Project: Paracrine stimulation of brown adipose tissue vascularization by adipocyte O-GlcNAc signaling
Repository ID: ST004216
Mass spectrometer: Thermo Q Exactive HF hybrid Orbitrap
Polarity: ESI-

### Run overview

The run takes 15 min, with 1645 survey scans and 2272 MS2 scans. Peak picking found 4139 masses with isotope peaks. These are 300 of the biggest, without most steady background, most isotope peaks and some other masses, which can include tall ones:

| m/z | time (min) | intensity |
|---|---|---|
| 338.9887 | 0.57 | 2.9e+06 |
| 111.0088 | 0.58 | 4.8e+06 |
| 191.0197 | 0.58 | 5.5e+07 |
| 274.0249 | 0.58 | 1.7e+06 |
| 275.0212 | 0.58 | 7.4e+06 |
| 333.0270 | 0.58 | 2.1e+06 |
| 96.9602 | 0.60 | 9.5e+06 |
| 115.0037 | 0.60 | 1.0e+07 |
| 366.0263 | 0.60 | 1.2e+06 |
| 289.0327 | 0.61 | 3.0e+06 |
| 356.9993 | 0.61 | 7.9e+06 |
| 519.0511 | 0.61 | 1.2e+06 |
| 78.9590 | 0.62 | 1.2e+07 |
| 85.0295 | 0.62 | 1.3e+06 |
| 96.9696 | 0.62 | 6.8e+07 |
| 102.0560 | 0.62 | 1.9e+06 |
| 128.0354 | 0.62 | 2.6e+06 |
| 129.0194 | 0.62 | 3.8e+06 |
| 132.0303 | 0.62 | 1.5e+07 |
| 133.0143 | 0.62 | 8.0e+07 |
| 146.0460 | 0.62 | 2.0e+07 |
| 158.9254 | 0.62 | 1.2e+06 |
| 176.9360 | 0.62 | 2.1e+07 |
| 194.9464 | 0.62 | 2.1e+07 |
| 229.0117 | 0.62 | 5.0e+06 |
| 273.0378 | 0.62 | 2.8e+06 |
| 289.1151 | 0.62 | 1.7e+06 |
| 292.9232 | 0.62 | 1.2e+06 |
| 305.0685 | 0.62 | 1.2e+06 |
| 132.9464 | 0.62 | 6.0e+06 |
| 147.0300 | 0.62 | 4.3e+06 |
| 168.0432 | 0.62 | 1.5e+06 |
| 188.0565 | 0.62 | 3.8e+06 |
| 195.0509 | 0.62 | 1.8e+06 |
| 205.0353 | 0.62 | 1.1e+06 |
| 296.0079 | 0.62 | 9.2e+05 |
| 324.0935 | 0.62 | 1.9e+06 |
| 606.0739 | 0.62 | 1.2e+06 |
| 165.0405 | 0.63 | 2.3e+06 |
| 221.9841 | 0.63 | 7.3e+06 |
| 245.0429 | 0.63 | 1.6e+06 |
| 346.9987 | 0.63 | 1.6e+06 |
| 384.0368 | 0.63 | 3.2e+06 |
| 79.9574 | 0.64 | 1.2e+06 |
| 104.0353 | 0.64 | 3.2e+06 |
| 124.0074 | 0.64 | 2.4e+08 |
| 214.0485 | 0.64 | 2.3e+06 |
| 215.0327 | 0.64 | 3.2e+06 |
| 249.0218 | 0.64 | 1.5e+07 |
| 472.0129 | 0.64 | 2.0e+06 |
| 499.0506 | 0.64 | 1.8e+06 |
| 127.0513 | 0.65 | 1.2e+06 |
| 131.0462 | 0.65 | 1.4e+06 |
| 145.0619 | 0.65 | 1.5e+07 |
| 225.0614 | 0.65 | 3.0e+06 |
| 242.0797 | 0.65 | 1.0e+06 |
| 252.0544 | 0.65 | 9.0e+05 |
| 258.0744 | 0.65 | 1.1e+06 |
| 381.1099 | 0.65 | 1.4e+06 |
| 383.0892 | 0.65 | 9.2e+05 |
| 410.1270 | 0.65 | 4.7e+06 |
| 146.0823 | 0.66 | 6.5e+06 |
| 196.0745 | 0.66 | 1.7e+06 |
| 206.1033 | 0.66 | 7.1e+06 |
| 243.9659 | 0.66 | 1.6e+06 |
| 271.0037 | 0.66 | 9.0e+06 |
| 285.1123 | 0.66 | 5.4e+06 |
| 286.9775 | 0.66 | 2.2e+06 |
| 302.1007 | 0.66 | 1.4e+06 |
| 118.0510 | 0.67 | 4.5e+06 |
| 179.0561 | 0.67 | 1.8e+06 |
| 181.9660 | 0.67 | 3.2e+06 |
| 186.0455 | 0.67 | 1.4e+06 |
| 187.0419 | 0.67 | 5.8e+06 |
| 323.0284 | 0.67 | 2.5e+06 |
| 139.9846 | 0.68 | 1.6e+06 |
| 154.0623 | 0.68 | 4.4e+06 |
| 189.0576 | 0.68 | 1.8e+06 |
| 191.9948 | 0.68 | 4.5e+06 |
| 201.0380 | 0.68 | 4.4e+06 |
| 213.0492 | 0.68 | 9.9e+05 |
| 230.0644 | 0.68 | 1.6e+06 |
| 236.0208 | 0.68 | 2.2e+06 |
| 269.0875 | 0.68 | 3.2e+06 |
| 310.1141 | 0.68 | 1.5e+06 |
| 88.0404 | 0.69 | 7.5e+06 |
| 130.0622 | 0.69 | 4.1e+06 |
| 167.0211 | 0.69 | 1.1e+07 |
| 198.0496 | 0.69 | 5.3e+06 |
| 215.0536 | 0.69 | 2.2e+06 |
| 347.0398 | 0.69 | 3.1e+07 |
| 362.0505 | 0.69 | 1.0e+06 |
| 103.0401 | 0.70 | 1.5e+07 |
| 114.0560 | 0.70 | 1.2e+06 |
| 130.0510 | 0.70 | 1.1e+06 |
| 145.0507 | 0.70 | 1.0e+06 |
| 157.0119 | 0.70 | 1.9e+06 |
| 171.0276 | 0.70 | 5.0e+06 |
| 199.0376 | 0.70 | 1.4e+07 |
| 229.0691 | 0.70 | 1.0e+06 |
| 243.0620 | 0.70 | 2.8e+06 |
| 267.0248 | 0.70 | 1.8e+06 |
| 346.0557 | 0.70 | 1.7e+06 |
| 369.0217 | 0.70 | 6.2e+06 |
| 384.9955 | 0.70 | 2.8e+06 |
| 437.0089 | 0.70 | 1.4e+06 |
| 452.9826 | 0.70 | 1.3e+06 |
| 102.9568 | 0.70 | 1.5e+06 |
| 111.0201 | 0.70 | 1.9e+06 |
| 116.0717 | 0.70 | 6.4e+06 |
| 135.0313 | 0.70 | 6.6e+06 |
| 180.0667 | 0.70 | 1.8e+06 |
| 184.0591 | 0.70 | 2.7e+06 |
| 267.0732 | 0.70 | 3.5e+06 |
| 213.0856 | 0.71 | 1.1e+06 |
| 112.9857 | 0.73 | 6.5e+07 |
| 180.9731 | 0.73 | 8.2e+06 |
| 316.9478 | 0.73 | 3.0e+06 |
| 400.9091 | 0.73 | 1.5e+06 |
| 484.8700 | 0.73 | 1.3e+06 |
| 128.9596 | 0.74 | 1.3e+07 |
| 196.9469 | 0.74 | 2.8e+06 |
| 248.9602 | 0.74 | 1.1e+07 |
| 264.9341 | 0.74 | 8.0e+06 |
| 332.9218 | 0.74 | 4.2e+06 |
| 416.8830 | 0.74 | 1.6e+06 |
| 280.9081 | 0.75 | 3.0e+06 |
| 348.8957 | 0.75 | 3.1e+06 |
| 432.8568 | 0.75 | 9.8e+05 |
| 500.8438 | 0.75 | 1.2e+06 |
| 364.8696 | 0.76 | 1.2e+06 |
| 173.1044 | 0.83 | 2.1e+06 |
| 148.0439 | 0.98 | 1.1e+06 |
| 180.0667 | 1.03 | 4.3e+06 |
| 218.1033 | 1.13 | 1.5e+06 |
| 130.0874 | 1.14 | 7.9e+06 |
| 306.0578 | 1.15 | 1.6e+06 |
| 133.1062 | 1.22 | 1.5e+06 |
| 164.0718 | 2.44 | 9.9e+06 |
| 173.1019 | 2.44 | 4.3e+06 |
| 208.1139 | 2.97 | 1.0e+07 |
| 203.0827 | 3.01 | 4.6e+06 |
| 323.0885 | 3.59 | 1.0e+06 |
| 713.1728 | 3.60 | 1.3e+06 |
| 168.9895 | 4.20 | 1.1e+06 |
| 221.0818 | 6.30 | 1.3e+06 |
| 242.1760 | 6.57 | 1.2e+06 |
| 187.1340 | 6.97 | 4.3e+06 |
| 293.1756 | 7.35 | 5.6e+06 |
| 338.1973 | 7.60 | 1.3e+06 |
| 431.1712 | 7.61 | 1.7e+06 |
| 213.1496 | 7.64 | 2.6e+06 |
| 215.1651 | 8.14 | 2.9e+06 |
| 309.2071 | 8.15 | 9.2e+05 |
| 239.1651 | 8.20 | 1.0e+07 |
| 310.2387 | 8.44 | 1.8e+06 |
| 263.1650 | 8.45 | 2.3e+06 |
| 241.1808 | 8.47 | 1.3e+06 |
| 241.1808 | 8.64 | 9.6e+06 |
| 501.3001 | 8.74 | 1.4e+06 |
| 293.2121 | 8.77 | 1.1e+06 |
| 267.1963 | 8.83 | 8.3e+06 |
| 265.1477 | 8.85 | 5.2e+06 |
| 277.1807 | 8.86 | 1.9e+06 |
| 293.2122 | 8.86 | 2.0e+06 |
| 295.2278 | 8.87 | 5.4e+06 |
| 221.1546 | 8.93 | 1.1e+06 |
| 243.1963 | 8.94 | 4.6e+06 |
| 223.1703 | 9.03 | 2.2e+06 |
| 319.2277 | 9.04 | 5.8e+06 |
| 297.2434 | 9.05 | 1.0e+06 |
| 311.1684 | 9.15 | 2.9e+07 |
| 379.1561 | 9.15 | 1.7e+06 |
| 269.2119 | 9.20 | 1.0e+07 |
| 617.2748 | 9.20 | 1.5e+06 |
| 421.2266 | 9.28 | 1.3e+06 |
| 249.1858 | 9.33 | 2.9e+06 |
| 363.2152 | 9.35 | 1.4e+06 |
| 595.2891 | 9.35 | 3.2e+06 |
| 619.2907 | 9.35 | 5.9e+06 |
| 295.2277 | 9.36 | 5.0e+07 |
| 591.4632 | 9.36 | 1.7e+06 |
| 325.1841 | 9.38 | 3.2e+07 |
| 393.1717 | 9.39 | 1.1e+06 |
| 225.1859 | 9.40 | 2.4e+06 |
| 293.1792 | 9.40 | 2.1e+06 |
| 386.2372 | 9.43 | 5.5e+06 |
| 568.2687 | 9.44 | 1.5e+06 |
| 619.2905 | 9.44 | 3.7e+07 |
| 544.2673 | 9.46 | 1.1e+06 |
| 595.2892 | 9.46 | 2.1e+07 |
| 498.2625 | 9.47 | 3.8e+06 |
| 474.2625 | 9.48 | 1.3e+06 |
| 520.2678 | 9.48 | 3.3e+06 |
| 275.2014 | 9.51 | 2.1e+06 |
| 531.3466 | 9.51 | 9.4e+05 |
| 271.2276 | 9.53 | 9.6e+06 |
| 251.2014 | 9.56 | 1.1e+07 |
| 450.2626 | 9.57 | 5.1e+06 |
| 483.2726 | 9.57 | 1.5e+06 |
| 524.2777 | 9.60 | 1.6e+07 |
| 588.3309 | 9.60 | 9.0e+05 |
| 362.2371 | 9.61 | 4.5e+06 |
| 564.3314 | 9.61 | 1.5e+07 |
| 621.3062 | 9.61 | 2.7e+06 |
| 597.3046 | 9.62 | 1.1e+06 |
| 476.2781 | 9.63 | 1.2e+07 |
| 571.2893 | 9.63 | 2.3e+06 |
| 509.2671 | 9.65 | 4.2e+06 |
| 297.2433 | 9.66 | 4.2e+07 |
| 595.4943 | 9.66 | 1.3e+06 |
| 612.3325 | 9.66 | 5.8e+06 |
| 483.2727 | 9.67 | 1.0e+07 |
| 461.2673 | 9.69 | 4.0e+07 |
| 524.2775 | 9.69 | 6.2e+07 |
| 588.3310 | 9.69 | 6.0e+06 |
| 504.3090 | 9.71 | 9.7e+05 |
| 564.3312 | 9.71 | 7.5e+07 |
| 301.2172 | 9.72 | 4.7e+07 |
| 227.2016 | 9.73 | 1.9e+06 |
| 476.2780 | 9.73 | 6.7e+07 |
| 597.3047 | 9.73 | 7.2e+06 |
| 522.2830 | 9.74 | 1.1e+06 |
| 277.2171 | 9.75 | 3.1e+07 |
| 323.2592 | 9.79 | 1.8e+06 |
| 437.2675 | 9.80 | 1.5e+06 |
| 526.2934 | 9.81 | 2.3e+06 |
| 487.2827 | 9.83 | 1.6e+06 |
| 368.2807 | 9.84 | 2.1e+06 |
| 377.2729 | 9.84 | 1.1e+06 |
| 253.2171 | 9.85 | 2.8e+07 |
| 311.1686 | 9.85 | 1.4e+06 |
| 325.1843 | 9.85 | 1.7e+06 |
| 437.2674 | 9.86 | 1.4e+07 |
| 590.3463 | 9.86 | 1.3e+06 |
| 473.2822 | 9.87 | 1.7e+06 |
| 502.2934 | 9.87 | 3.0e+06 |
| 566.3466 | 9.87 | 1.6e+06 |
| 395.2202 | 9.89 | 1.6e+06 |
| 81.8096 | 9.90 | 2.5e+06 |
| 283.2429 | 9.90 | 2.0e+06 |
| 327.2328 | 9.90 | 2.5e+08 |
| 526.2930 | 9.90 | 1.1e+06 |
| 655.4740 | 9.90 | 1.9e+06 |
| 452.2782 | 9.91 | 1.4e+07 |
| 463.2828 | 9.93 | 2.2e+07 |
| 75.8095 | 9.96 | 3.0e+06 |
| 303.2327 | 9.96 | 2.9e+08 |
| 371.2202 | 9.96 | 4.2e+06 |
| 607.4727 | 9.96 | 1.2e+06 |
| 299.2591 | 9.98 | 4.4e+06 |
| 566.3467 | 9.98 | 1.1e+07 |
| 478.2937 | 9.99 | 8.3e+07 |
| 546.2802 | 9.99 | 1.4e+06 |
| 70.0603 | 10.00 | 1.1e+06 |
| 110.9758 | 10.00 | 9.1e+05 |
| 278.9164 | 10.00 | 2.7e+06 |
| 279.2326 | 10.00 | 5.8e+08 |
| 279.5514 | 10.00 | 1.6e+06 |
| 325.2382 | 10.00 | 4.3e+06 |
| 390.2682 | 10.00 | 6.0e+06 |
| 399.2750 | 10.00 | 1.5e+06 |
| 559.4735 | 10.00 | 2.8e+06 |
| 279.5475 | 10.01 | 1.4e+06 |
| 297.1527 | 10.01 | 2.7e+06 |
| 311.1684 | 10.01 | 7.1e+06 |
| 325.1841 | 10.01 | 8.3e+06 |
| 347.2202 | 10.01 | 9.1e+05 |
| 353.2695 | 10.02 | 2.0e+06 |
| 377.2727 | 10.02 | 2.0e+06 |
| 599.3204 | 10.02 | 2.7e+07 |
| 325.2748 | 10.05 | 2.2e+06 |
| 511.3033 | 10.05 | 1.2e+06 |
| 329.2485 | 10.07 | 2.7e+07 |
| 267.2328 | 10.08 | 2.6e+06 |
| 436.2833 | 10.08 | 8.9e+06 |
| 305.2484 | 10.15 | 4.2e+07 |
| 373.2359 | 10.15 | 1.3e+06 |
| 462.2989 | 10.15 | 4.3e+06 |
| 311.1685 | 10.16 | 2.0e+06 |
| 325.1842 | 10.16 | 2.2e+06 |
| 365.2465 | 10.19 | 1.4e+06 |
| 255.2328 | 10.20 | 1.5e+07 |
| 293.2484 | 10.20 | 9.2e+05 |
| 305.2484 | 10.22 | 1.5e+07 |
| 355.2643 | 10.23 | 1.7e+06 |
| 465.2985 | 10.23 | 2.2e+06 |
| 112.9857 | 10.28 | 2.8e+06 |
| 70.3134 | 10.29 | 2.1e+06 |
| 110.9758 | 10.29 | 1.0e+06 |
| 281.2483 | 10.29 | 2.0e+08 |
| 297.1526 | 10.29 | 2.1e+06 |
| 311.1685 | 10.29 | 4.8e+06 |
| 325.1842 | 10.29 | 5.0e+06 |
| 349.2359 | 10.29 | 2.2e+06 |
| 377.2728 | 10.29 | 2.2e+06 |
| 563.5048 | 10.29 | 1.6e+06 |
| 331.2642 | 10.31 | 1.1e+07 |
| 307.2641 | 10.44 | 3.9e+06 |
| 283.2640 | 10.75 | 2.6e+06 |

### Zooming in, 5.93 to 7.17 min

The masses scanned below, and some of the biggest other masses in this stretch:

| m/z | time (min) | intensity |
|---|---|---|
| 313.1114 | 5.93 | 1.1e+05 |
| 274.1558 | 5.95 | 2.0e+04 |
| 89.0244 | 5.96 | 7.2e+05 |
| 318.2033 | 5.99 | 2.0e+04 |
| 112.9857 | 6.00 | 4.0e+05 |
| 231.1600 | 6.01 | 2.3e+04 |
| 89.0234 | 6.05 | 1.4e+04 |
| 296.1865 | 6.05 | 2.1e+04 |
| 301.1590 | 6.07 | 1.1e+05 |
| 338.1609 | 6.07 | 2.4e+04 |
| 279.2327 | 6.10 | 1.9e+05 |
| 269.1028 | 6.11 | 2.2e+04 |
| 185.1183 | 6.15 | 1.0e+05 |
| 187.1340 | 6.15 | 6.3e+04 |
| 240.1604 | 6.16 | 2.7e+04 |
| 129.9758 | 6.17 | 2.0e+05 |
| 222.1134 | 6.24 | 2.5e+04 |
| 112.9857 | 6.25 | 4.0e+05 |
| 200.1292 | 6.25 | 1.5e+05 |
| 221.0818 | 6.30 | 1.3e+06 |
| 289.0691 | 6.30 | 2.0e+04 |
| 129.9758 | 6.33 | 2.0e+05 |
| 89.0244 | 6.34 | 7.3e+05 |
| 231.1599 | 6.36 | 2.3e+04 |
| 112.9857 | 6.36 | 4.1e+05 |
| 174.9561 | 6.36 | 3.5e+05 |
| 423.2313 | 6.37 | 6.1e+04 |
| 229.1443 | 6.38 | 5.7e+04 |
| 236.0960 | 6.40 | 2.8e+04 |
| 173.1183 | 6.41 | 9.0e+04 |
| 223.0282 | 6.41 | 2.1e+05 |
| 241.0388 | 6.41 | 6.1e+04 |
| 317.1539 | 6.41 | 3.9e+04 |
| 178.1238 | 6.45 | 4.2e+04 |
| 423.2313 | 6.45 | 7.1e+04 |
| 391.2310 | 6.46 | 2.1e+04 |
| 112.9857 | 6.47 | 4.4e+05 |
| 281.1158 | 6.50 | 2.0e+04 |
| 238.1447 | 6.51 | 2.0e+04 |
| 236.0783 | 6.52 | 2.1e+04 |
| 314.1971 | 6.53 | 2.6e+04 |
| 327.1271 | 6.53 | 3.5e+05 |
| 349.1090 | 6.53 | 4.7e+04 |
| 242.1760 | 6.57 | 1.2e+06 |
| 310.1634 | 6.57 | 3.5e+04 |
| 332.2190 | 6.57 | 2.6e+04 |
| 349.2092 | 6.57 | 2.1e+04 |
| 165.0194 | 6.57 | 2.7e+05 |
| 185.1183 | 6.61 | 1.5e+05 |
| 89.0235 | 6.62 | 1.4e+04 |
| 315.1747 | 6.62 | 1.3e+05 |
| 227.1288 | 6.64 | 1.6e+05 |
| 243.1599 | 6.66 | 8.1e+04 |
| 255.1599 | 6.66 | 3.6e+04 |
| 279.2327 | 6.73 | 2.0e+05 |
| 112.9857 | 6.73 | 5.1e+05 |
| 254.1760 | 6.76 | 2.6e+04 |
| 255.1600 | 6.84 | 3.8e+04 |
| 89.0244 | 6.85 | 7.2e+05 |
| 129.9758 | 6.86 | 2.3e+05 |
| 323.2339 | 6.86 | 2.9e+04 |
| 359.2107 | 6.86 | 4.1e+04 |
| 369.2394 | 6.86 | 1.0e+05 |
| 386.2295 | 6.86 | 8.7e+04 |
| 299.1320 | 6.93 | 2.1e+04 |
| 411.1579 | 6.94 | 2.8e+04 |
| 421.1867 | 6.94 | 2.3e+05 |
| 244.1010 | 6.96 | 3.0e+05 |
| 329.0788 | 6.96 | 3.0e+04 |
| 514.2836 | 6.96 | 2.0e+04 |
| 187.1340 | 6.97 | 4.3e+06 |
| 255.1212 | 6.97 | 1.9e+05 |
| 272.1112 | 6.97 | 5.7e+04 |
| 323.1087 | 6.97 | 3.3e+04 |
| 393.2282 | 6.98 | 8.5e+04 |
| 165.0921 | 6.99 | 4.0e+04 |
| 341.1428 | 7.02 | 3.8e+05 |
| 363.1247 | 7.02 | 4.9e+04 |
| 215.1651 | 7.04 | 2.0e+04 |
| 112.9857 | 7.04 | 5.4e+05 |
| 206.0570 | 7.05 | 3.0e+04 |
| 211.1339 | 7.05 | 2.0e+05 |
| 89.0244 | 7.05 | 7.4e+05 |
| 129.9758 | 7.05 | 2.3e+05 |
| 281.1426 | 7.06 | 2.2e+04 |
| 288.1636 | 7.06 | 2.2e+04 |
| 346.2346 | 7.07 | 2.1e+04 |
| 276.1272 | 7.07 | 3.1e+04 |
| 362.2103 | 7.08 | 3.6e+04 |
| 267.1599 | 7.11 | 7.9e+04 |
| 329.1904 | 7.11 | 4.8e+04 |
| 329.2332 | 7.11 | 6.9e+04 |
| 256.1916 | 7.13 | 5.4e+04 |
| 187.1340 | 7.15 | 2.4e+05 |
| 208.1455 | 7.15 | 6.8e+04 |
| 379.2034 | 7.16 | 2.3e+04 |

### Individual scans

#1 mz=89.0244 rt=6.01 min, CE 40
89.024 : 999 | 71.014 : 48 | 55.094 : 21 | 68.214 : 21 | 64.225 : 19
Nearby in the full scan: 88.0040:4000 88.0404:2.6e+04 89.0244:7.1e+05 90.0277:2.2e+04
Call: Composition C3H5O3-; not identified further. A better scan would help confirm this.

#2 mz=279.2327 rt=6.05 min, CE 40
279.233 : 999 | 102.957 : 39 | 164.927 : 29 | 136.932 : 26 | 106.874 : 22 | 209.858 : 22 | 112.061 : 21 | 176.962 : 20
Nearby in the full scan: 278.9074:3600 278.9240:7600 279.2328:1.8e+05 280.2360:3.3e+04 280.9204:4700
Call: Ion formula probably C18H31O2-.

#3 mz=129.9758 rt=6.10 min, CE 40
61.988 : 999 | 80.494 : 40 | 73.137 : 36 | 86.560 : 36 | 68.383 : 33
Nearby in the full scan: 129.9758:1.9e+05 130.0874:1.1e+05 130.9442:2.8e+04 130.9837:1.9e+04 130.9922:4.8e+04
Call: Reads as inorganic or metal-containing ion. A better scan would help confirm this. Confidence 0.78.

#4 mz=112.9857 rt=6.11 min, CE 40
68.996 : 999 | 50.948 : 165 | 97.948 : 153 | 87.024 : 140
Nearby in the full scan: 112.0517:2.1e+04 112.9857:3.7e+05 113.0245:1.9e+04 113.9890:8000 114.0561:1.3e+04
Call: [M-H]- of C2HF3O2; best candidate, uncertain: Trifluoroacetic acid, O=C(O)C(F)(F)F. Confidence 0.51. Likely class: Carboxylic acids and derivatives.
Assigned peaks: 68.996: CF3- (CO2 lost)
Structure candidates for C2HF3O2 [M-H]-, most likely first: Trifluoroacetic acid, O=C(O)C(F)(F)F, p=0.51; 2,2-difluoro-2-hydroxyacetyl fluoride, O=C(F)C(O)(F)F, p=0.11; 3,3,4-trifluorodioxetane, FC1OOC1(F)F, p=0.04; other, p=0.34

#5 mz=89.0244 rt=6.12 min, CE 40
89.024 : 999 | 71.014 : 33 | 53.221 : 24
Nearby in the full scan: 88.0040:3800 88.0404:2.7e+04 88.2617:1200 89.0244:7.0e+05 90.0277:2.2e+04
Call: C3H5O3-; most likely C3H6O3 as [M-H]-. No structure assigned. Confidence 0.91. Likely class: Organooxygen compounds. A better scan would help confirm this.
Assigned peaks: 71.014: C3H3O2- (H2O lost); 89.024: precursor
Structure candidates for C3H6O3 [M-H]-, most likely first: Dihydroxyacetone, O=C(CO)CO, p=0.33; Lactic acid, CC(O)C(=O)O, p=0.15; 1,1-dihydroxypropan-2-one, CC(=O)C(O)O, p=0.09; other, p=0.43

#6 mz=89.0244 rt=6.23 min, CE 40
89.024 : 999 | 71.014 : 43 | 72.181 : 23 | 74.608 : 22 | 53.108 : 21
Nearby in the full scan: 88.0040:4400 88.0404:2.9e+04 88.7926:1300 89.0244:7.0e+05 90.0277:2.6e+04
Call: Composition C3H5O3-; not identified further. A better scan would help confirm this.

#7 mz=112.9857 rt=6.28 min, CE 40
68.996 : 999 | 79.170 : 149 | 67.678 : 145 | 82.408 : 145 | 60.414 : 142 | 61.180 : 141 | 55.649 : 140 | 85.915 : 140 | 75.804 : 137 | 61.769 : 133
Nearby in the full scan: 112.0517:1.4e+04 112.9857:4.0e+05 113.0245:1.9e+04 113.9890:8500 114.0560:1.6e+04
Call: Composition C2F3O2-; not identified further. A better scan would help confirm this. Much of the strong signal is not assigned to this ion.

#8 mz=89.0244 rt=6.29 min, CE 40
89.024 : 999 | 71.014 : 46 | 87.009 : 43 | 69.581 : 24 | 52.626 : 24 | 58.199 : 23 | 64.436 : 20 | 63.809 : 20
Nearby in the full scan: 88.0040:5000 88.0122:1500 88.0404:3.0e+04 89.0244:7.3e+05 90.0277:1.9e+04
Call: Composition C3H5O3-; not identified further. A better scan would help confirm this.

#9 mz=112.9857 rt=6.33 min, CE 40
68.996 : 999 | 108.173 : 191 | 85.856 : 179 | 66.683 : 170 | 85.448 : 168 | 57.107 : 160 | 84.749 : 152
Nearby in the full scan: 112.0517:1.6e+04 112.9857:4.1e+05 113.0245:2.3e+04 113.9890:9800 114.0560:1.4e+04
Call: Composition C2F3O2-; not identified further. A better scan would help confirm this. Much of the strong signal is not assigned to this ion.

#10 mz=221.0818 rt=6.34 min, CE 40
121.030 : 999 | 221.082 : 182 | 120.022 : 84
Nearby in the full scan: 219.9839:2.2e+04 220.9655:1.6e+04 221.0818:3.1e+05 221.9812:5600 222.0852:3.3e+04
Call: C12H13O4-; most likely C12H14O4 as [M-H]-. No structure assigned. Confidence 1.00.
Assigned peaks: 121.030: C7H5O2-; 221.082: precursor

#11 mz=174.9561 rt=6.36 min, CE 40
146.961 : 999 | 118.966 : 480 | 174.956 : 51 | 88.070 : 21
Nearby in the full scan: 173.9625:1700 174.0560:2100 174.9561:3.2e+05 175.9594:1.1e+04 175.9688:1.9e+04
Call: Reads as inorganic or metal-containing ion. A better scan would help confirm this. Confidence 0.76.

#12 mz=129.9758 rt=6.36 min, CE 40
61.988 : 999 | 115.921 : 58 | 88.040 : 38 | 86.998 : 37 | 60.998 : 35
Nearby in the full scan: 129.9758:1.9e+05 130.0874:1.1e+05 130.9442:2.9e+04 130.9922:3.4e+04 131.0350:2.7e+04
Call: Reads as inorganic or metal-containing ion. A better scan would help confirm this. Confidence 0.78.

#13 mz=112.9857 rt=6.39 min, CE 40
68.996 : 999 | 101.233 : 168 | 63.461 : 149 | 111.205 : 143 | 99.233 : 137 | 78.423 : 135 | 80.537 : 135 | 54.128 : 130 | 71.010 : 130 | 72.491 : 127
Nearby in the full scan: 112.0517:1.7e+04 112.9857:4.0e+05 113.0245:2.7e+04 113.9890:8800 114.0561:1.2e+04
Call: Composition C2F3O2-; not identified further. A better scan would help confirm this. Much of the strong signal is not assigned to this ion.

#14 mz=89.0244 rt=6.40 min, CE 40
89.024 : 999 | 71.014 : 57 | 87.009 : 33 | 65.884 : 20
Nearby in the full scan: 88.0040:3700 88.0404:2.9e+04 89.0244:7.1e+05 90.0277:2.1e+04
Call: C3H5O3-; most likely C3H6O3 as [M-H]-. No structure assigned. Confidence 0.88.
Assigned peaks: 71.014: C3H3O2- (H2O lost); 89.024: precursor
Structure candidates for C3H6O3 [M-H]-, most likely first: prop-2-ene-1,1,2-triol, C=C(O)C(O)O, p=0.23; 1,1-dihydroxypropan-2-one, CC(=O)C(O)O, p=0.11; Dihydroxyacetone, O=C(CO)CO, p=0.08; Lactic acid, CC(O)C(=O)O, p=0.08; Methoxyacetic acid, COCC(=O)O, p=0.05; other, p=0.45

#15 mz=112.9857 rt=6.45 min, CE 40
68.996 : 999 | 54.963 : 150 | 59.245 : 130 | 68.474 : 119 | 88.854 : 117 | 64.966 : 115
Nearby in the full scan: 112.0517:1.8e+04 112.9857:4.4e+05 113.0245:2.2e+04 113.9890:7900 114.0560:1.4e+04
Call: [M-H]- of C2HF3O2; best candidate, uncertain: Trifluoroacetic acid, O=C(O)C(F)(F)F. Confidence 0.60.
Assigned peaks: 68.996: CF3- (CO2 lost)
Structure candidates for C2HF3O2 [M-H]-, most likely first: Trifluoroacetic acid, O=C(O)C(F)(F)F, p=0.60; 2,2-difluoro-2-hydroxyacetyl fluoride, O=C(F)C(O)(F)F, p=0.12; 3,3,4-trifluorodioxetane, FC1OOC1(F)F, p=0.05; other, p=0.23

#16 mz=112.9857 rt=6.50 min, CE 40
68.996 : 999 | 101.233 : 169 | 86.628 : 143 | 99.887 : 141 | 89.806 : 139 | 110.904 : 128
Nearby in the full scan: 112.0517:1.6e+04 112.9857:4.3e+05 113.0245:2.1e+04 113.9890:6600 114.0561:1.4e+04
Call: [M-H]- of C2HF3O2; best candidate, uncertain: Trifluoroacetic acid, O=C(O)C(F)(F)F. Confidence 0.60.
Assigned peaks: 68.996: CF3- (CO2 lost)
Structure candidates for C2HF3O2 [M-H]-, most likely first: Trifluoroacetic acid, O=C(O)C(F)(F)F, p=0.60; 2,2-difluoro-2-hydroxyacetyl fluoride, O=C(F)C(O)(F)F, p=0.12; 3,3,4-trifluorodioxetane, FC1OOC1(F)F, p=0.05; other, p=0.23

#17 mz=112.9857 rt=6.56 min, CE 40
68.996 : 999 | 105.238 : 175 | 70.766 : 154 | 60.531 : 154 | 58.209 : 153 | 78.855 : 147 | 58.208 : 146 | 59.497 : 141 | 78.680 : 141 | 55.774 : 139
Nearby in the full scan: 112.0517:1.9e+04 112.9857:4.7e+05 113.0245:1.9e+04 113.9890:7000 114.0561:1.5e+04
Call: Composition C2F3O2-; not identified further. A better scan would help confirm this. Much of the strong signal is not assigned to this ion.

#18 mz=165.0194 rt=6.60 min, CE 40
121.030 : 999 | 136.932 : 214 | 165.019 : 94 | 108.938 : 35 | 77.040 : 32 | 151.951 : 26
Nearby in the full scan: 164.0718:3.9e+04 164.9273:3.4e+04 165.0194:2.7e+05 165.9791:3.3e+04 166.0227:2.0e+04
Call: C8H5O4-; most likely C8H6O4 as [M-H]-. No structure assigned. Confidence 0.99.
Assigned peaks: 121.030: C7H5O2- (CO2 lost); 165.019: precursor
Structure candidates for C8H6O4 [M-H]-, most likely first: Terephthalic acid, O=C(O)c1ccc(C(=O)O)cc1, p=0.47; other, p=0.53

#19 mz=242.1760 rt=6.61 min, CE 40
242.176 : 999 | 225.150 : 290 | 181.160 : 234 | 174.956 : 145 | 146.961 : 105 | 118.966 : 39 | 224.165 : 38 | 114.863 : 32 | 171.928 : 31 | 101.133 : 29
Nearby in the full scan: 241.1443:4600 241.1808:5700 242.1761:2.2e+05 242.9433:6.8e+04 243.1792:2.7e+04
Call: C13H24NO3-; most likely C13H25NO3 as [M-H]-. No structure assigned. Confidence 0.94. Likely class: Fatty Acyls.
Assigned peaks: 101.133: C7H17-; 181.160: C12H21O- (CH3NO2 lost); 224.165: C13H22NO2- (H2O lost); 225.150: C13H21O3- (NH3 lost); 242.176: precursor
Structure candidates for C13H25NO3 [M-H]-, most likely first: 13-amino-13-oxotridecanoic acid, NC(=O)CCCCCCCCCCCC(=O)O (in silico), p=0.18; other, p=0.82

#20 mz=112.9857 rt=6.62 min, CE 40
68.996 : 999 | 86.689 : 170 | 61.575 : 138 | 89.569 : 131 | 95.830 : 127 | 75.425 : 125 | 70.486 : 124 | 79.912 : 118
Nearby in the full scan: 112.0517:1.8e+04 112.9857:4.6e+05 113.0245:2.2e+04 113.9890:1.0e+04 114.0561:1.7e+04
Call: Tentatively Trifluoroacetic acid, O=C(O)C(F)(F)F or a related isomer (C2HF3O2, [M-H]-). Confidence 0.52.
Assigned peaks: 68.996: CF3- (CO2 lost)
Structure candidates for C2HF3O2 [M-H]-, most likely first: Trifluoroacetic acid, O=C(O)C(F)(F)F, p=0.49; other, p=0.51

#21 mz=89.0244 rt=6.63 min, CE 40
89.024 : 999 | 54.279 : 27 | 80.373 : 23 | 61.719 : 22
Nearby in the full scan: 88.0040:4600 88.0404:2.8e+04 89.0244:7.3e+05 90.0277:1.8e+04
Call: Composition C3H5O3-; not identified further. A better scan would help confirm this.

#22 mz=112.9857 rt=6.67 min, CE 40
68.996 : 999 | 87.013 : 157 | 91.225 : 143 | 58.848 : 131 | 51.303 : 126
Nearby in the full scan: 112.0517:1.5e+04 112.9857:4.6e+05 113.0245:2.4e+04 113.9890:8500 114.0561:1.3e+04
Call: [M-H]- of C2HF3O2, probably Trifluoroacetic acid, O=C(O)C(F)(F)F. Confidence 0.78. Likely class: Carboxylic acids and derivatives. A better scan would help confirm this.
Assigned peaks: 68.996: CF3- (CO2 lost)
Structure candidates for C2HF3O2 [M-H]-, most likely first: Trifluoroacetic acid, O=C(O)C(F)(F)F, p=0.78; other, p=0.22

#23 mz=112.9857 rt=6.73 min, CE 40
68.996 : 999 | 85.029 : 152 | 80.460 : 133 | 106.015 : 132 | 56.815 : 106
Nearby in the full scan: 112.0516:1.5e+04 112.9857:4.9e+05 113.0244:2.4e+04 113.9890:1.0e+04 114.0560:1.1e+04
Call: [M-H]- of C2HF3O2; best candidate, uncertain: Trifluoroacetic acid, O=C(O)C(F)(F)F. Confidence 0.60.
Assigned peaks: 68.996: CF3- (CO2 lost)
Structure candidates for C2HF3O2 [M-H]-, most likely first: Trifluoroacetic acid, O=C(O)C(F)(F)F, p=0.60; 2,2-difluoro-2-hydroxyacetyl fluoride, O=C(F)C(O)(F)F, p=0.12; 3,3,4-trifluorodioxetane, FC1OOC1(F)F, p=0.05; other, p=0.23

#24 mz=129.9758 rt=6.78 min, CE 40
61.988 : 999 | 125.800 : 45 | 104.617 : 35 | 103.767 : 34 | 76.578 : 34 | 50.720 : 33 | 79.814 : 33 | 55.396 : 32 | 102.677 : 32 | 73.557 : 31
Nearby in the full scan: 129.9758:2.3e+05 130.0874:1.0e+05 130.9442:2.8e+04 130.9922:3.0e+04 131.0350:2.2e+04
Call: Reads as inorganic or metal-containing ion. A better scan would help confirm this. Confidence 0.78.

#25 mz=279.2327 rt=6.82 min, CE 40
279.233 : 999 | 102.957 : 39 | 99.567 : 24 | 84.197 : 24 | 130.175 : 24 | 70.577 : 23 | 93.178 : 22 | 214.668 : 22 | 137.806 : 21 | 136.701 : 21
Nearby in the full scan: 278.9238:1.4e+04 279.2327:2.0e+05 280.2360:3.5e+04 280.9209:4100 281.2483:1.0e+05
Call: Ion formula probably C18H31O2-. A better scan would help confirm this.

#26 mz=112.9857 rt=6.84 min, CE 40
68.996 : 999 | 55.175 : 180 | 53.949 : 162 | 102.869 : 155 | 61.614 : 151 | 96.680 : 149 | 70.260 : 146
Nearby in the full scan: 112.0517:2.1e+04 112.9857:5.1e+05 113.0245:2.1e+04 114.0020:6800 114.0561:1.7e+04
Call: [M-H]- of C2HF3O2; best candidate, uncertain: Trifluoroacetic acid, O=C(O)C(F)(F)F. Confidence 0.58.
Assigned peaks: 68.996: CF3- (CO2 lost)
Structure candidates for C2HF3O2 [M-H]-, most likely first: Trifluoroacetic acid, O=C(O)C(F)(F)F, p=0.58; 2,2-difluoro-2-hydroxyacetyl fluoride, O=C(F)C(O)(F)F, p=0.11; 3,3,4-trifluorodioxetane, FC1OOC1(F)F, p=0.04; other, p=0.27

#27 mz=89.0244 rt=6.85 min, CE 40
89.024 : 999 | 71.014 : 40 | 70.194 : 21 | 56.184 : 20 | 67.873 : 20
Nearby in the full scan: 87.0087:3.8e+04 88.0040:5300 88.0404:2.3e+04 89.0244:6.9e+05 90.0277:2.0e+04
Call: Composition C3H5O3-; not identified further. A better scan would help confirm this.

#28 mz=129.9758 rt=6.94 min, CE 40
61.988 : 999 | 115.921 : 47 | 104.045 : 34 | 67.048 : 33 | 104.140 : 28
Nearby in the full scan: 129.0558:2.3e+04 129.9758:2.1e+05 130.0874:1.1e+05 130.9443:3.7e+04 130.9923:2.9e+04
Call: Reads as inorganic or metal-containing ion. A better scan would help confirm this. Confidence 0.78.

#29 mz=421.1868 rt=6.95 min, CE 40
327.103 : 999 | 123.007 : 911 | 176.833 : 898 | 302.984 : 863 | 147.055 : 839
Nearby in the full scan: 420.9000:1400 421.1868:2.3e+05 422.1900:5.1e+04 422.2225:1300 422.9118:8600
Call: Ion formula probably C22H29O8-. Much of the strong signal is not assigned to this ion.

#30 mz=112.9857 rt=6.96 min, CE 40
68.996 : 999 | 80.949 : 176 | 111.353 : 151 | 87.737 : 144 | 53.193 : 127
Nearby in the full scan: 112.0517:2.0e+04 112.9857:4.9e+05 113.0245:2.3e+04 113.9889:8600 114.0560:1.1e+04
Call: [M-H]- of C2HF3O2; best candidate, uncertain: Trifluoroacetic acid, O=C(O)C(F)(F)F. Confidence 0.54. Likely class: Carboxylic acids and derivatives. A better scan would help confirm this.
Assigned peaks: 68.996: CF3- (CO2 lost)
Structure candidates for C2HF3O2 [M-H]-, most likely first: Trifluoroacetic acid, O=C(O)C(F)(F)F, p=0.54; 2,2-difluoro-2-hydroxyacetyl fluoride, O=C(F)C(O)(F)F, p=0.09; 3,3,4-trifluorodioxetane, FC1OOC1(F)F, p=0.04; other, p=0.33

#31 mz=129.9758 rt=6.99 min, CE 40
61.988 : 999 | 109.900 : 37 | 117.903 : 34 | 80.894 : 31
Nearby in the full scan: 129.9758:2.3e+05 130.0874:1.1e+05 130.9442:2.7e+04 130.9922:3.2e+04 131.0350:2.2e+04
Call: Reads as inorganic or metal-containing ion. A better scan would help confirm this. Confidence 0.78.

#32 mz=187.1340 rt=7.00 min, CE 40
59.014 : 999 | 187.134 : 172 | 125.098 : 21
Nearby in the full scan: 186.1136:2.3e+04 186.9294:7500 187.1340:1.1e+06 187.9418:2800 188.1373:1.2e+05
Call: Composition C10H19O3-; not identified further. Confidence 1.00.
Assigned peaks: 59.014: C2H3O2-; 187.134: precursor

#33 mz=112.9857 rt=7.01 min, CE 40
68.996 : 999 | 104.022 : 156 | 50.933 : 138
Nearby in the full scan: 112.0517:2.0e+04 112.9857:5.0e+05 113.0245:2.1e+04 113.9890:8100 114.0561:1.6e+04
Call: [M-H]- of C2HF3O2; best candidate, uncertain: Trifluoroacetic acid, O=C(O)C(F)(F)F. Confidence 0.60.
Assigned peaks: 68.996: CF3- (CO2 lost)
Structure candidates for C2HF3O2 [M-H]-, most likely first: Trifluoroacetic acid, O=C(O)C(F)(F)F, p=0.60; 2,2-difluoro-2-hydroxyacetyl fluoride, O=C(F)C(O)(F)F, p=0.11; 3,3,4-trifluorodioxetane, FC1OOC1(F)F, p=0.05; other, p=0.24

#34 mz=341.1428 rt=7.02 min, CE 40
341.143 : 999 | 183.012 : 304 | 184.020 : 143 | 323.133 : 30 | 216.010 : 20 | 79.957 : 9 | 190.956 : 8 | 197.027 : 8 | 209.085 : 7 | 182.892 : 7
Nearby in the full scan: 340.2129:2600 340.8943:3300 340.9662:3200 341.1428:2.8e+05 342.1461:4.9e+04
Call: C17H25O5S-; most likely C17H26O5S as [M-H]-. No structure assigned. Confidence 1.00.
Assigned peaks: 183.012: C8H7O3S-; 184.020: C8H8O3S-•; 323.133: C17H23O4S- (H2O lost); 341.143: precursor
Structure candidates for C17H26O5S [M-H]-, most likely first: 10-(4-sulfophenyl)undecanoic acid, CC(CCCCCCCCC(=O)O)c1ccc(S(=O)(=O)O)cc1, p=0.21; 9-(4-sulfophenyl)undecanoic acid, CCC(CCCCCCCC(=O)O)c1ccc(S(=O)(=O)O)cc1, p=0.05; other, p=0.74

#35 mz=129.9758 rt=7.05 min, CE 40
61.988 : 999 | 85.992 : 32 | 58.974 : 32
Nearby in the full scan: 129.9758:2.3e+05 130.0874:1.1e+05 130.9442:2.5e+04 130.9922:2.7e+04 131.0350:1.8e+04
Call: Reads as inorganic or metal-containing ion. A better scan would help confirm this. Confidence 0.78.

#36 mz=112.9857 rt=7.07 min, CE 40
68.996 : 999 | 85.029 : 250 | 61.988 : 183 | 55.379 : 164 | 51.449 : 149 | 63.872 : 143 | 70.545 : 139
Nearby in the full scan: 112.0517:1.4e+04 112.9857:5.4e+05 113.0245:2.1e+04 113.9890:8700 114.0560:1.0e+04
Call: Composition C2F3O2-; not identified further. Much of the strong signal is not assigned to this ion.

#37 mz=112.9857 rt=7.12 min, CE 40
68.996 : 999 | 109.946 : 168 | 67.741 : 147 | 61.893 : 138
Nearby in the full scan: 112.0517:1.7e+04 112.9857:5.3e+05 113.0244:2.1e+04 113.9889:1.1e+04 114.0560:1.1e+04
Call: [M-H]- of C2HF3O2; best candidate, uncertain: Trifluoroacetic acid, O=C(O)C(F)(F)F. Confidence 0.60.
Assigned peaks: 68.996: CF3- (CO2 lost)
Structure candidates for C2HF3O2 [M-H]-, most likely first: Trifluoroacetic acid, O=C(O)C(F)(F)F, p=0.60; 2,2-difluoro-2-hydroxyacetyl fluoride, O=C(F)C(O)(F)F, p=0.12; 3,3,4-trifluorodioxetane, FC1OOC1(F)F, p=0.05; other, p=0.23

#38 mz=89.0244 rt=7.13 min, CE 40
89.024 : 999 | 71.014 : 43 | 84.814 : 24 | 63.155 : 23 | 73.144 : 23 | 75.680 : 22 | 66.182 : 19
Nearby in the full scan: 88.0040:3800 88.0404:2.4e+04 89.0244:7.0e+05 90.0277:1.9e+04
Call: Composition C3H5O3-; not identified further. A better scan would help confirm this.

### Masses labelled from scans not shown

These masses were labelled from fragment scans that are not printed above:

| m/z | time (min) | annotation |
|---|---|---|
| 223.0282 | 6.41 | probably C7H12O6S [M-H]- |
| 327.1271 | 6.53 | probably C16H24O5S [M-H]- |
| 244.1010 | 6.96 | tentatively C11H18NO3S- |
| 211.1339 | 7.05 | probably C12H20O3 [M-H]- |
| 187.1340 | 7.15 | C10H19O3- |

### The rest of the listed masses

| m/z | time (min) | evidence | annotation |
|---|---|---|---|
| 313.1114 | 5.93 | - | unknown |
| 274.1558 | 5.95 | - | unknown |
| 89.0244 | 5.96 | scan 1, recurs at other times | probably C3H5O3- (perhaps background, or a peak's tail) |
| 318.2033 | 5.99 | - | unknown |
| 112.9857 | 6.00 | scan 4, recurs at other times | tentatively Trifluoroacetic acid, C2HF3O2 [M-H]-, usually a lab contaminant (perhaps background, or a peak's tail) |
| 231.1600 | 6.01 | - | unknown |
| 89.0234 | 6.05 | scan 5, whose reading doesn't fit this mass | unknown |
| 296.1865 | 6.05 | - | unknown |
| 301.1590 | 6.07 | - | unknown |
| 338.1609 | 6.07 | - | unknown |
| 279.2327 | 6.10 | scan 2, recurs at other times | tentatively C18H31O2- (perhaps background, or a peak's tail) |
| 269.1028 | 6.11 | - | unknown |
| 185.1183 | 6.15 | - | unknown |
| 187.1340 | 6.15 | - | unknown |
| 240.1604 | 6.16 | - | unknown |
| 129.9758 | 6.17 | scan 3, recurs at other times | probably an inorganic or metal-containing ion (perhaps background, or a peak's tail) |
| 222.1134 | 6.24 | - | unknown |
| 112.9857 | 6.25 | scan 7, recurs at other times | probably C2F3O2- (the spectrum may be mixed) (perhaps background, or a peak's tail) |
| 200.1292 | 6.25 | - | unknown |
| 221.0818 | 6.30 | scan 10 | probably C12H14O4 [M-H]- |
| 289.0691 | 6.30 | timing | probably [M-H+HCOONa]- of the molecule that gives 221.0818 (C12H14O4) |
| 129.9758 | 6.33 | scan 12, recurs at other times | probably an inorganic or metal-containing ion (perhaps background, or a peak's tail) |
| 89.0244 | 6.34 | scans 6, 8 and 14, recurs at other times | probably C3H6O3 [M-H]- (perhaps background, or a peak's tail) |
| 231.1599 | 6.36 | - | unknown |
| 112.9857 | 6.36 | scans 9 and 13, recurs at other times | probably C2F3O2- (the spectrum may be mixed) (perhaps background, or a peak's tail) |
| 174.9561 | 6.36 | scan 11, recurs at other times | probably an inorganic or metal-containing ion (perhaps background, or a peak's tail) |
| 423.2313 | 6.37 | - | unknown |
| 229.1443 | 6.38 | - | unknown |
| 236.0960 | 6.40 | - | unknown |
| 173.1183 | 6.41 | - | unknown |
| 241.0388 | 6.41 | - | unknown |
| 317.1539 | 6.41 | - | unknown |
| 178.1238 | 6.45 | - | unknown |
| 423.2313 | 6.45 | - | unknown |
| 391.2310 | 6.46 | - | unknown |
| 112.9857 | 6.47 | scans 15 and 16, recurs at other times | tentatively Trifluoroacetic acid, C2HF3O2 [M-H]-, usually a lab contaminant (perhaps background, or a peak's tail) |
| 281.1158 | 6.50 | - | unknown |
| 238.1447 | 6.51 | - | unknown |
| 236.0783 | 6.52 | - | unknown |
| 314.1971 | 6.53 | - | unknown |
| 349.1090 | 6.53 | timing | probably [M+Na-2H]- of the molecule that gives 327.1271 (C16H24O5S) |
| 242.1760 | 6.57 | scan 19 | probably C13H25NO3 [M-H]- |
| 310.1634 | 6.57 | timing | probably [M-H+HCOONa]- of the molecule that gives 242.1760 (C13H25NO3) |
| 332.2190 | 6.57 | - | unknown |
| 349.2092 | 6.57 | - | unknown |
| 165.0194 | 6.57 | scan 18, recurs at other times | probably C8H6O4 [M-H]- (perhaps background, or a peak's tail) |
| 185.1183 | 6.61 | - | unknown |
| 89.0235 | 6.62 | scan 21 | probably C3H5O3- |
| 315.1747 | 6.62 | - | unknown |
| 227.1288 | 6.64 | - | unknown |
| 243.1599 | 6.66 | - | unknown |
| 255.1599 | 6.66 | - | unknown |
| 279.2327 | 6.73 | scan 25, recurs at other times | tentatively C18H31O2- (perhaps background, or a peak's tail) |
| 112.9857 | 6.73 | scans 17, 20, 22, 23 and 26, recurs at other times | likely Trifluoroacetic acid, C2HF3O2 [M-H]-, usually a lab contaminant (perhaps background, or a peak's tail) |
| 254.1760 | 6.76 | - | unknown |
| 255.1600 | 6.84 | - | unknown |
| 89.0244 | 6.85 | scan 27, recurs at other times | probably C3H5O3- (perhaps background, or a peak's tail) |
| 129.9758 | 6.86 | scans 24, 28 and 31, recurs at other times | probably an inorganic or metal-containing ion (perhaps background, or a peak's tail) |
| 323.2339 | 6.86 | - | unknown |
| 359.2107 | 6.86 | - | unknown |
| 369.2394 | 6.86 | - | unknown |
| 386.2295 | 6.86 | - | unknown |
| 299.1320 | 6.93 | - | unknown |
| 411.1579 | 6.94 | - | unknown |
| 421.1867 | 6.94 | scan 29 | tentatively C22H29O8- (the spectrum may be mixed) |
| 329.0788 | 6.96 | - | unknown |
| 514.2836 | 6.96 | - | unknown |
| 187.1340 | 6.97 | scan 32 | C10H19O3- |
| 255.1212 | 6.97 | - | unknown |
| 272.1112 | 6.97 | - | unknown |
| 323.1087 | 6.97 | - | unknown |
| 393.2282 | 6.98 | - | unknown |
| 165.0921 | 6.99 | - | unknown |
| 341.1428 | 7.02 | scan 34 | probably C17H26O5S [M-H]- |
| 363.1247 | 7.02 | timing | probably [M+Na-2H]- of the molecule that gives 341.1428 (C17H26O5S) |
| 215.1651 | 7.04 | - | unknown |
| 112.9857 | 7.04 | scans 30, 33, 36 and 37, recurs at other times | tentatively Trifluoroacetic acid, C2HF3O2 [M-H]-, usually a lab contaminant (perhaps background, or a peak's tail) |
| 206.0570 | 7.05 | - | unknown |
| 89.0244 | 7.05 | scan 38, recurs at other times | probably C3H5O3- (perhaps background, or a peak's tail) |
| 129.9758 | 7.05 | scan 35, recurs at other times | probably an inorganic or metal-containing ion (perhaps background, or a peak's tail) |
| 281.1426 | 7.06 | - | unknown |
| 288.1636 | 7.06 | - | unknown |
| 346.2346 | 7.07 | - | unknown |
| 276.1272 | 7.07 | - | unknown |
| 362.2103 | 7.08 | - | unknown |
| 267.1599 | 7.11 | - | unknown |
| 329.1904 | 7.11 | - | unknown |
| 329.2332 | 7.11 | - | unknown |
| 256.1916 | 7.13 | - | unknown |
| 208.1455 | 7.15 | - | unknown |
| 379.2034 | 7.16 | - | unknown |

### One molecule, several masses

- At 6.30 min, 2 masses probably come from one molecule, C12H14O4: 221.0818 [M-H]- and 289.0691 [M-H+HCOONa]-.
- At 6.53 min, 2 masses probably come from one molecule, C16H24O5S: 327.1271 [M-H]- and 349.1090 [M+Na-2H]-.
- At 6.57 min, 2 masses probably come from one molecule, C13H25NO3: 242.1760 [M-H]- and 310.1634 [M-H+HCOONa]-.
- At 7.02 min, 2 masses probably come from one molecule, C17H26O5S: 341.1428 [M-H]- and 363.1247 [M+Na-2H]-.